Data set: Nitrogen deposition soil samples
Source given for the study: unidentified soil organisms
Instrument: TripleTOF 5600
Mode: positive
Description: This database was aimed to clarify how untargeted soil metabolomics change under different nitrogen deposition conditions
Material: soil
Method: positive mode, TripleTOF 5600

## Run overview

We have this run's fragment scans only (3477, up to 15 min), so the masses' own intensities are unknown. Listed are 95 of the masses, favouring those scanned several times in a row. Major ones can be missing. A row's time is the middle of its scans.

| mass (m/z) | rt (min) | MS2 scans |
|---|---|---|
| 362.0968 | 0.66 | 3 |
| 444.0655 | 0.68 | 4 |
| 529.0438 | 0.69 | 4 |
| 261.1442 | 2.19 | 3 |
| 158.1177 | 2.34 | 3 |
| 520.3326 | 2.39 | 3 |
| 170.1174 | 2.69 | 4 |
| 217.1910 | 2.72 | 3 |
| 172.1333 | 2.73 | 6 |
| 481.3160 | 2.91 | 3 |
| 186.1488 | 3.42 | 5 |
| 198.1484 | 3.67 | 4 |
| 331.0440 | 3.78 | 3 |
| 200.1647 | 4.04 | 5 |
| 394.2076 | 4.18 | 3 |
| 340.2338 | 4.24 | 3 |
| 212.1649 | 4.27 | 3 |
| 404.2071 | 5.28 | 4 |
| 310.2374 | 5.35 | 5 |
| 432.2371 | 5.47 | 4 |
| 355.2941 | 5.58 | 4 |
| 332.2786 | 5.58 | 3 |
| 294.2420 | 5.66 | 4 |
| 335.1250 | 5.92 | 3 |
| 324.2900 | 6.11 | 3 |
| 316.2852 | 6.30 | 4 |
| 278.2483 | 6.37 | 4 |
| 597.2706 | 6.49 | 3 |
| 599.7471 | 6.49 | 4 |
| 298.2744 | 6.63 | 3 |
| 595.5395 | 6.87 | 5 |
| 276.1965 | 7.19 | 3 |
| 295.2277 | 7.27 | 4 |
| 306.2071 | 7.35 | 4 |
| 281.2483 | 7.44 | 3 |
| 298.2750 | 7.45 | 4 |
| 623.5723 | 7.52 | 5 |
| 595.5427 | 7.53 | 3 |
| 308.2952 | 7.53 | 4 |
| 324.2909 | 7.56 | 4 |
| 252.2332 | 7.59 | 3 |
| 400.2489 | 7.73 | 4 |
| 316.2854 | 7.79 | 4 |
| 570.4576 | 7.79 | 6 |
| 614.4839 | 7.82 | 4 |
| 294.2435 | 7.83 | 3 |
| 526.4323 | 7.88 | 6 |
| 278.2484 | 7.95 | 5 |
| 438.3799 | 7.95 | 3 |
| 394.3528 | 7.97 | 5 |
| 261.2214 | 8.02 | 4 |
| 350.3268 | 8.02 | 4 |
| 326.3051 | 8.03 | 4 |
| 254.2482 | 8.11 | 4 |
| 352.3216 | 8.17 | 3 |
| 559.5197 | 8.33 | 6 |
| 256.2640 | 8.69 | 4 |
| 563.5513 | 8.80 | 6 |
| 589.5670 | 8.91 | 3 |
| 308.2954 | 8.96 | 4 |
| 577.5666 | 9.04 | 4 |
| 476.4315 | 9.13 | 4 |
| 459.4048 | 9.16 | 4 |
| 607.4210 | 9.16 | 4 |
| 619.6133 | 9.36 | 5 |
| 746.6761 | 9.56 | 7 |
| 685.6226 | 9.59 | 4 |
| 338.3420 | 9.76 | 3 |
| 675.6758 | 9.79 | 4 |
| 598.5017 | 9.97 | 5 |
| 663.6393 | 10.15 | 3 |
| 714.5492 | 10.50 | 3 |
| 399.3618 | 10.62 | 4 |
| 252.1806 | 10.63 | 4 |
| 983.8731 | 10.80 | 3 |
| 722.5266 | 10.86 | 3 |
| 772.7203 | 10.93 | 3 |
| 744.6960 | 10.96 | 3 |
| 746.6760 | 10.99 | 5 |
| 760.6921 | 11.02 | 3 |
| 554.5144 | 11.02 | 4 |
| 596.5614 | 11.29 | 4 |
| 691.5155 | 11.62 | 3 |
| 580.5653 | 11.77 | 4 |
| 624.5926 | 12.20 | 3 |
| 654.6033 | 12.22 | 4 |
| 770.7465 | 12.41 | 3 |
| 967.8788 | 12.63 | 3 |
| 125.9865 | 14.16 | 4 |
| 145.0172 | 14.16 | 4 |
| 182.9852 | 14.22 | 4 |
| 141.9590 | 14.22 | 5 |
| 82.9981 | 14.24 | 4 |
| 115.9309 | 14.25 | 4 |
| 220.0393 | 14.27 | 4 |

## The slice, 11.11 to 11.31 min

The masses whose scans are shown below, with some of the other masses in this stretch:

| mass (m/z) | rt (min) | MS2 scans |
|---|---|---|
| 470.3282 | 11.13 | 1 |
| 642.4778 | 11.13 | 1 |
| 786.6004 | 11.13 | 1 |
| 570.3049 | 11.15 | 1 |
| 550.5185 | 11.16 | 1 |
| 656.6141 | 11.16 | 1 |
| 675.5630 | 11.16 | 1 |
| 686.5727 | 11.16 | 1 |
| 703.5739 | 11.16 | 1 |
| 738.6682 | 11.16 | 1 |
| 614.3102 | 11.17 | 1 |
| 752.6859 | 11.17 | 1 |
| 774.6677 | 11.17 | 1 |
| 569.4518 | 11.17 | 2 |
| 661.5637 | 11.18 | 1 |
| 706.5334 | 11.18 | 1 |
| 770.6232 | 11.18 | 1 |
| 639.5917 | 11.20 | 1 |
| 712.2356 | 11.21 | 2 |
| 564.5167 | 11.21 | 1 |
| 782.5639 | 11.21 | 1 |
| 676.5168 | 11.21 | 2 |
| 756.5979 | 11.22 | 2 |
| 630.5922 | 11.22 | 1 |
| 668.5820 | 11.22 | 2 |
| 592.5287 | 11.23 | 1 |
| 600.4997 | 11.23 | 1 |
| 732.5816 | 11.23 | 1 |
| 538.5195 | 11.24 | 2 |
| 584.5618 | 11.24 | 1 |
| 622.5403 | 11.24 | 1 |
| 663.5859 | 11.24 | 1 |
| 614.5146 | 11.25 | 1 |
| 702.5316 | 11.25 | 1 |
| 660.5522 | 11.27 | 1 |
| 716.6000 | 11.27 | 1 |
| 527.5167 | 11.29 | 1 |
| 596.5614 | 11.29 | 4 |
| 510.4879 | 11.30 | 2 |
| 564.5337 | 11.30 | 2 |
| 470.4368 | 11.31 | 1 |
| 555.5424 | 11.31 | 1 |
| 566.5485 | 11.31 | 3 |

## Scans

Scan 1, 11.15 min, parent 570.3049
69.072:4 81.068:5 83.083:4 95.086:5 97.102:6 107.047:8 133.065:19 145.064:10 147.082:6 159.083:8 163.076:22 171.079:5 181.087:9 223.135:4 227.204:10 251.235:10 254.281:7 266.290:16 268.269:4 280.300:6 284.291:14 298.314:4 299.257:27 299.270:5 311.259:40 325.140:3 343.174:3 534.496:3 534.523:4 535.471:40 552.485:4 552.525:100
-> Best ion formula, uncertain: C32H44NO8+. Another ion of the same compound would help confirm this.

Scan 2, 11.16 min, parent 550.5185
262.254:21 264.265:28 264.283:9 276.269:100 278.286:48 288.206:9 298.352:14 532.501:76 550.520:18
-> Ion C35H68NO3+, likely [M+H]+ of C35H67NO3; structure open.
Peak assignments:
  262.254 = C18H32N+
  276.269 = C19H34N+
  278.286 = C19H36N+
  550.520 = C35H68NO3+ (precursor)

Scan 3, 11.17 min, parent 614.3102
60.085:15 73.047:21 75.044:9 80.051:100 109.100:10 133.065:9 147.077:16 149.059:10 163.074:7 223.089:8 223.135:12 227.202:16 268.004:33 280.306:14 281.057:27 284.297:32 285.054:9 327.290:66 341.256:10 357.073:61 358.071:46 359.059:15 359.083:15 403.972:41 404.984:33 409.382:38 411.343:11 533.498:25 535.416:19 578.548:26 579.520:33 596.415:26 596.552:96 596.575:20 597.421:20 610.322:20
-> Low-mass fragments fit 80.051 C5H6N+, 75.044 C3H7O2+.

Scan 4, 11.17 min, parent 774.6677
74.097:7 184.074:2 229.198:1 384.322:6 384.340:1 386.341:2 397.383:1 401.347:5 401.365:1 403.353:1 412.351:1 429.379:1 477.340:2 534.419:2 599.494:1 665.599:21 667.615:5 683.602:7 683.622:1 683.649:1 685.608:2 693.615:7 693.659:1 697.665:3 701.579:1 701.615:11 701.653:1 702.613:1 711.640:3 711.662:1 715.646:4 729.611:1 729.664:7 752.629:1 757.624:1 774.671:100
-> Losses from the precursor: C3H9NO2 to 683.602. Low-mass fragments fit 74.097 C4H12N+.

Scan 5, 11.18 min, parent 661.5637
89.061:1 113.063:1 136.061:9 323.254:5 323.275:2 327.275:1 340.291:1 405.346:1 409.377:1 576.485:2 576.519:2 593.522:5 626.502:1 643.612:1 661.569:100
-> Best ion formula, uncertain: C41H74NO5+. What was isolated is the M+1 isotope of that ion.

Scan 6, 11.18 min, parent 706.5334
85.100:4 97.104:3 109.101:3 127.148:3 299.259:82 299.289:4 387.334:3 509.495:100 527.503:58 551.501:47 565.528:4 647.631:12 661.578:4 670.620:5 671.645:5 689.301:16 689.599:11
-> Best ion formula, uncertain: C38H77NO8P+. Class: Glycerophospholipids.
Peak assignments:
  85.100 = C6H13+
  299.259 = C18H35O3+
  509.495 = C33H65O3+
  527.503 = C33H67O4+
  551.501 = C35H67O4+

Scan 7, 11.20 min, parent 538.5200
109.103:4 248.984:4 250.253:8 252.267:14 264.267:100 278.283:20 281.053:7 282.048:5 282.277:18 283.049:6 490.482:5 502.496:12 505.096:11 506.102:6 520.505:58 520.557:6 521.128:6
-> Fragments are those of a ceramide. Mass fits Cer 18:1;O2/16:0, C34H67NO3, as [M+H]+.
Peak assignments:
  250.253 = C17H32N+
  252.267 = C17H34N+
  264.267 = C18H34N+
  278.283 = C19H36N+
  282.277 = C18H36NO+
  502.496 = C34H64NO+ (loss of 2 H2O)
  520.505 = C34H66NO2+ (loss of H2O)

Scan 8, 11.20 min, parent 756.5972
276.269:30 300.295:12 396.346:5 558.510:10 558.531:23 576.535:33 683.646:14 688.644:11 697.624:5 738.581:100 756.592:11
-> The ion is C43H82NO9+.

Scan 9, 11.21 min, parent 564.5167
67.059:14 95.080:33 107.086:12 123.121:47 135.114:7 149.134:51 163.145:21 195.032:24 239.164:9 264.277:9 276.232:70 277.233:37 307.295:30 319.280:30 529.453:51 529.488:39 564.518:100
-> Low-mass fragments fit 149.134 C11H17+, 107.086 C8H11+.

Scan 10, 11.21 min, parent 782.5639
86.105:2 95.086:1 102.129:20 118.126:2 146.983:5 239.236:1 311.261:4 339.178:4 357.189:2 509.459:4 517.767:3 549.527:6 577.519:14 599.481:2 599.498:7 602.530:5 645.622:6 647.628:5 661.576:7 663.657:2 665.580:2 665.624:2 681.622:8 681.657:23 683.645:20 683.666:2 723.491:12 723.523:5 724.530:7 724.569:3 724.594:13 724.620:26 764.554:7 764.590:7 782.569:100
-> Losses from the precursor: H2O to 764.554, C3H9N to 723.491. Low-mass fragments fit 102.129 C6H16N+.

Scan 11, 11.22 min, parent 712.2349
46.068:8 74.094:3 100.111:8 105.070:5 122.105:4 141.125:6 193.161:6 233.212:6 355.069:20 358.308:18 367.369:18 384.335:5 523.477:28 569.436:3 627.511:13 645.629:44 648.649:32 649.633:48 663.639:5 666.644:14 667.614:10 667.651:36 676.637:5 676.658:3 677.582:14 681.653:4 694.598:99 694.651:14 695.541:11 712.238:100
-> Low-mass fragments fit 105.070 C8H9+, 100.111 C6H14N+.

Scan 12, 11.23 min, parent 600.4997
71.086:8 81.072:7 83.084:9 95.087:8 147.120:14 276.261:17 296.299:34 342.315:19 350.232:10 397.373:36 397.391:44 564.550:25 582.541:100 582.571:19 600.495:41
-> Low-mass fragments fit 95.087 C7H11+, 83.084 C6H11+, 71.086 C5H11+.

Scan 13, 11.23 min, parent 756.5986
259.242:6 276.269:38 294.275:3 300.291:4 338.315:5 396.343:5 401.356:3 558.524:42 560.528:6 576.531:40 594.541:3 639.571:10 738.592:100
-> Ion C43H82NO9+, likely [M+H]+ of C43H81NO9; structure open. Class: Sphingolipids.
Peak assignments:
  259.242 = C19H31+
  276.269 = C19H34N+
  558.524 = C37H68NO2+
  576.531 = C37H70NO3+
  738.592 = C43H80NO8+ (loss of H2O)

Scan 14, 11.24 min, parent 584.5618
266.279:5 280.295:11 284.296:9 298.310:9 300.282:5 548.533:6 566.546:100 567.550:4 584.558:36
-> A weak lead: Cer 36:0;O3, C36H73NO4, [M+H]+.
Peak assignments:
  284.296 = C18H38NO+
  298.310 = C19H40NO+
  566.546 = C36H72NO3+ (loss of H2O)
  584.558 = C36H74NO4+ (precursor)

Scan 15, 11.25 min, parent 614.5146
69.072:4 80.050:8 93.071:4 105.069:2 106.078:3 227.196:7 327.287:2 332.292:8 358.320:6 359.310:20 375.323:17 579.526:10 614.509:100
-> Best ion formula, uncertain: C37H69NNaO4+. Another ion of the same compound would help confirm this.
Peak assignments:
  80.050 = C5H6N+
  93.071 = C7H9+
  327.287 = C20H39O3+
  614.509 = C37H69NNaO4+ (precursor)

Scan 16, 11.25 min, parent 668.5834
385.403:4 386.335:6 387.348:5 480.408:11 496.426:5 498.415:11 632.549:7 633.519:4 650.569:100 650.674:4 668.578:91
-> Best ion formula, uncertain: C40H78NO6+.
Peak assignments:
  387.348 = C23H47O4+
  480.408 = C29H54NO4+
  498.415 = C29H56NO5+
  650.569 = C40H76NO5+ (loss of H2O)
  668.578 = C40H78NO6+ (precursor)

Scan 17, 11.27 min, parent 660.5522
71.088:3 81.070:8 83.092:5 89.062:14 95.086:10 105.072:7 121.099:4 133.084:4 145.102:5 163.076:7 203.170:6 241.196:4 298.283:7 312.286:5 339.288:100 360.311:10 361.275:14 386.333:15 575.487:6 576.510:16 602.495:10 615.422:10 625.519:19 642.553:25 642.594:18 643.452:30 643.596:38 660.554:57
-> Ion C41H74NO5+, likely [M+NH4]+ of C41H70O5; structure open. Class: Glycerolipids.
Peak assignments:
  81.070 = C6H9+
  95.086 = C7H11+
  145.102 = C11H13+
  163.076 = C10H11O2+
  241.196 = C18H25+
  339.288 = C21H39O3+
  360.311 = C20H42NO4+
  361.275 = C23H37O3+
  575.487 = C40H63O2+
  576.510 = C40H66NO+
  625.519 = C41H69O4+ (loss of H2O + NH3)
  660.554 = C41H74NO5+ (precursor)

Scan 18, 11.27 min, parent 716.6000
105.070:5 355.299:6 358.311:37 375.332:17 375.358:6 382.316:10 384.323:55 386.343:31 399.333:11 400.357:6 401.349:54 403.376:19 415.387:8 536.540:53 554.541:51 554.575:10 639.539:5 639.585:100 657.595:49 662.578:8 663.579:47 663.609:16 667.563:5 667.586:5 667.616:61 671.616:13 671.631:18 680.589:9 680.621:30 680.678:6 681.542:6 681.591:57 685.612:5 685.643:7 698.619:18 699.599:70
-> Tentative formulas, best first: C41H82NO8+ 0.29. Losses from the precursor: HCl to 680.621, C6H12O6 to 536.540.

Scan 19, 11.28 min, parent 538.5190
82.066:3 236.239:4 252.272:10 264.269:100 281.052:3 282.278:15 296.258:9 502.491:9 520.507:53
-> ceramide; Cer 18:1;O2/16:0; C34H67NO3; [M+H]+.
Peak assignments:
  264.269 = C18H34N+
  282.278 = C18H36NO+
  296.258 = C18H34NO2+
  520.507 = C34H66NO2+ (loss of H2O)

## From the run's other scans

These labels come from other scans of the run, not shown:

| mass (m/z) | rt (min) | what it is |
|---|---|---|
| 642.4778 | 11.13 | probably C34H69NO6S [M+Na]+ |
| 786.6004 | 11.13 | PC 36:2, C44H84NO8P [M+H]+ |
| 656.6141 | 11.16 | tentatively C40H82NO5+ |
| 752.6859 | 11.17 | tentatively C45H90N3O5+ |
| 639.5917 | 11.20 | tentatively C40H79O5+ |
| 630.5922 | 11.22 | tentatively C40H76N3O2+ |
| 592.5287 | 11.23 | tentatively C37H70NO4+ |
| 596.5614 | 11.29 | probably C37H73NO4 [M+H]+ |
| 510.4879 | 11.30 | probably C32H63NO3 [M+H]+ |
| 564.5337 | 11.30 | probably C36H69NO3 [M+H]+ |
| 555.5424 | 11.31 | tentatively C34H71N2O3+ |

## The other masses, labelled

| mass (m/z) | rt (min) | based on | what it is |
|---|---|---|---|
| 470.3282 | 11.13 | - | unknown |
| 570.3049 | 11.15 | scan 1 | tentatively C32H44NO8+ |
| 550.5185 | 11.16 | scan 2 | probably C35H67NO3 [M+H]+ |
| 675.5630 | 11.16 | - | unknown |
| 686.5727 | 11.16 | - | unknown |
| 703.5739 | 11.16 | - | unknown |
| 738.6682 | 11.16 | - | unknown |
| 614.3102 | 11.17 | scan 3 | unknown |
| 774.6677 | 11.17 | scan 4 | unknown |
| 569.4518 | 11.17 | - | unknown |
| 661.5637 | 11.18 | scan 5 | perhaps an isotope peak of C41H74NO5+ |
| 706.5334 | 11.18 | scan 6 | tentatively C38H77NO8P+ |
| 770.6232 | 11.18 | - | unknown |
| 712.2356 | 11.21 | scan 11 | unknown |
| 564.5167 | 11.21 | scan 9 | unknown |
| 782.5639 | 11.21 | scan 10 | unknown |
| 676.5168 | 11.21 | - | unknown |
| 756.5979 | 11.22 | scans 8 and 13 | probably C43H81NO9 [M+H]+ |
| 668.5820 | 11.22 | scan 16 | tentatively C40H78NO6+ |
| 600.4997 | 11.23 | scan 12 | unknown |
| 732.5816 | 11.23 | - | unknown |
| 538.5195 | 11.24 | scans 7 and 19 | Cer 18:1;O2/16:0, C34H67NO3 [M+H]+ |
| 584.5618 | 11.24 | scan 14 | tentatively Cer 36:0;O3, C36H73NO4 [M+H]+ |
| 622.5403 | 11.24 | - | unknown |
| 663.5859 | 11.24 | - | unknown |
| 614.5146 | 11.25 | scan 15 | tentatively C37H69NNaO4+ |
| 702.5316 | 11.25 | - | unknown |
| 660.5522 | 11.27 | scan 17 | probably C41H70O5 [M+NH4]+ |
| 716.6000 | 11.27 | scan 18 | unknown |
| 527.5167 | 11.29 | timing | probably [M+NH4]+ of the molecule that gives 510.4879 (C32H63NO3) |
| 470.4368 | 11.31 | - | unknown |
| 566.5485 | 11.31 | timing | probably [M+H-H2O]+ of the molecule that gives 584.5618 (tentatively Cer 36:0;O3) |

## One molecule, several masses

- At 11.24 min, 2 masses probably come from one molecule, tentatively Cer 36:0;O3 (C36H73NO4): 584.5618 [M+H]+ and 566.5485 [M+H-H2O]+.
- At 11.30 min, 2 masses probably come from one molecule, C32H63NO3: 510.4879 [M+H]+ and 527.5167 [M+NH4]+.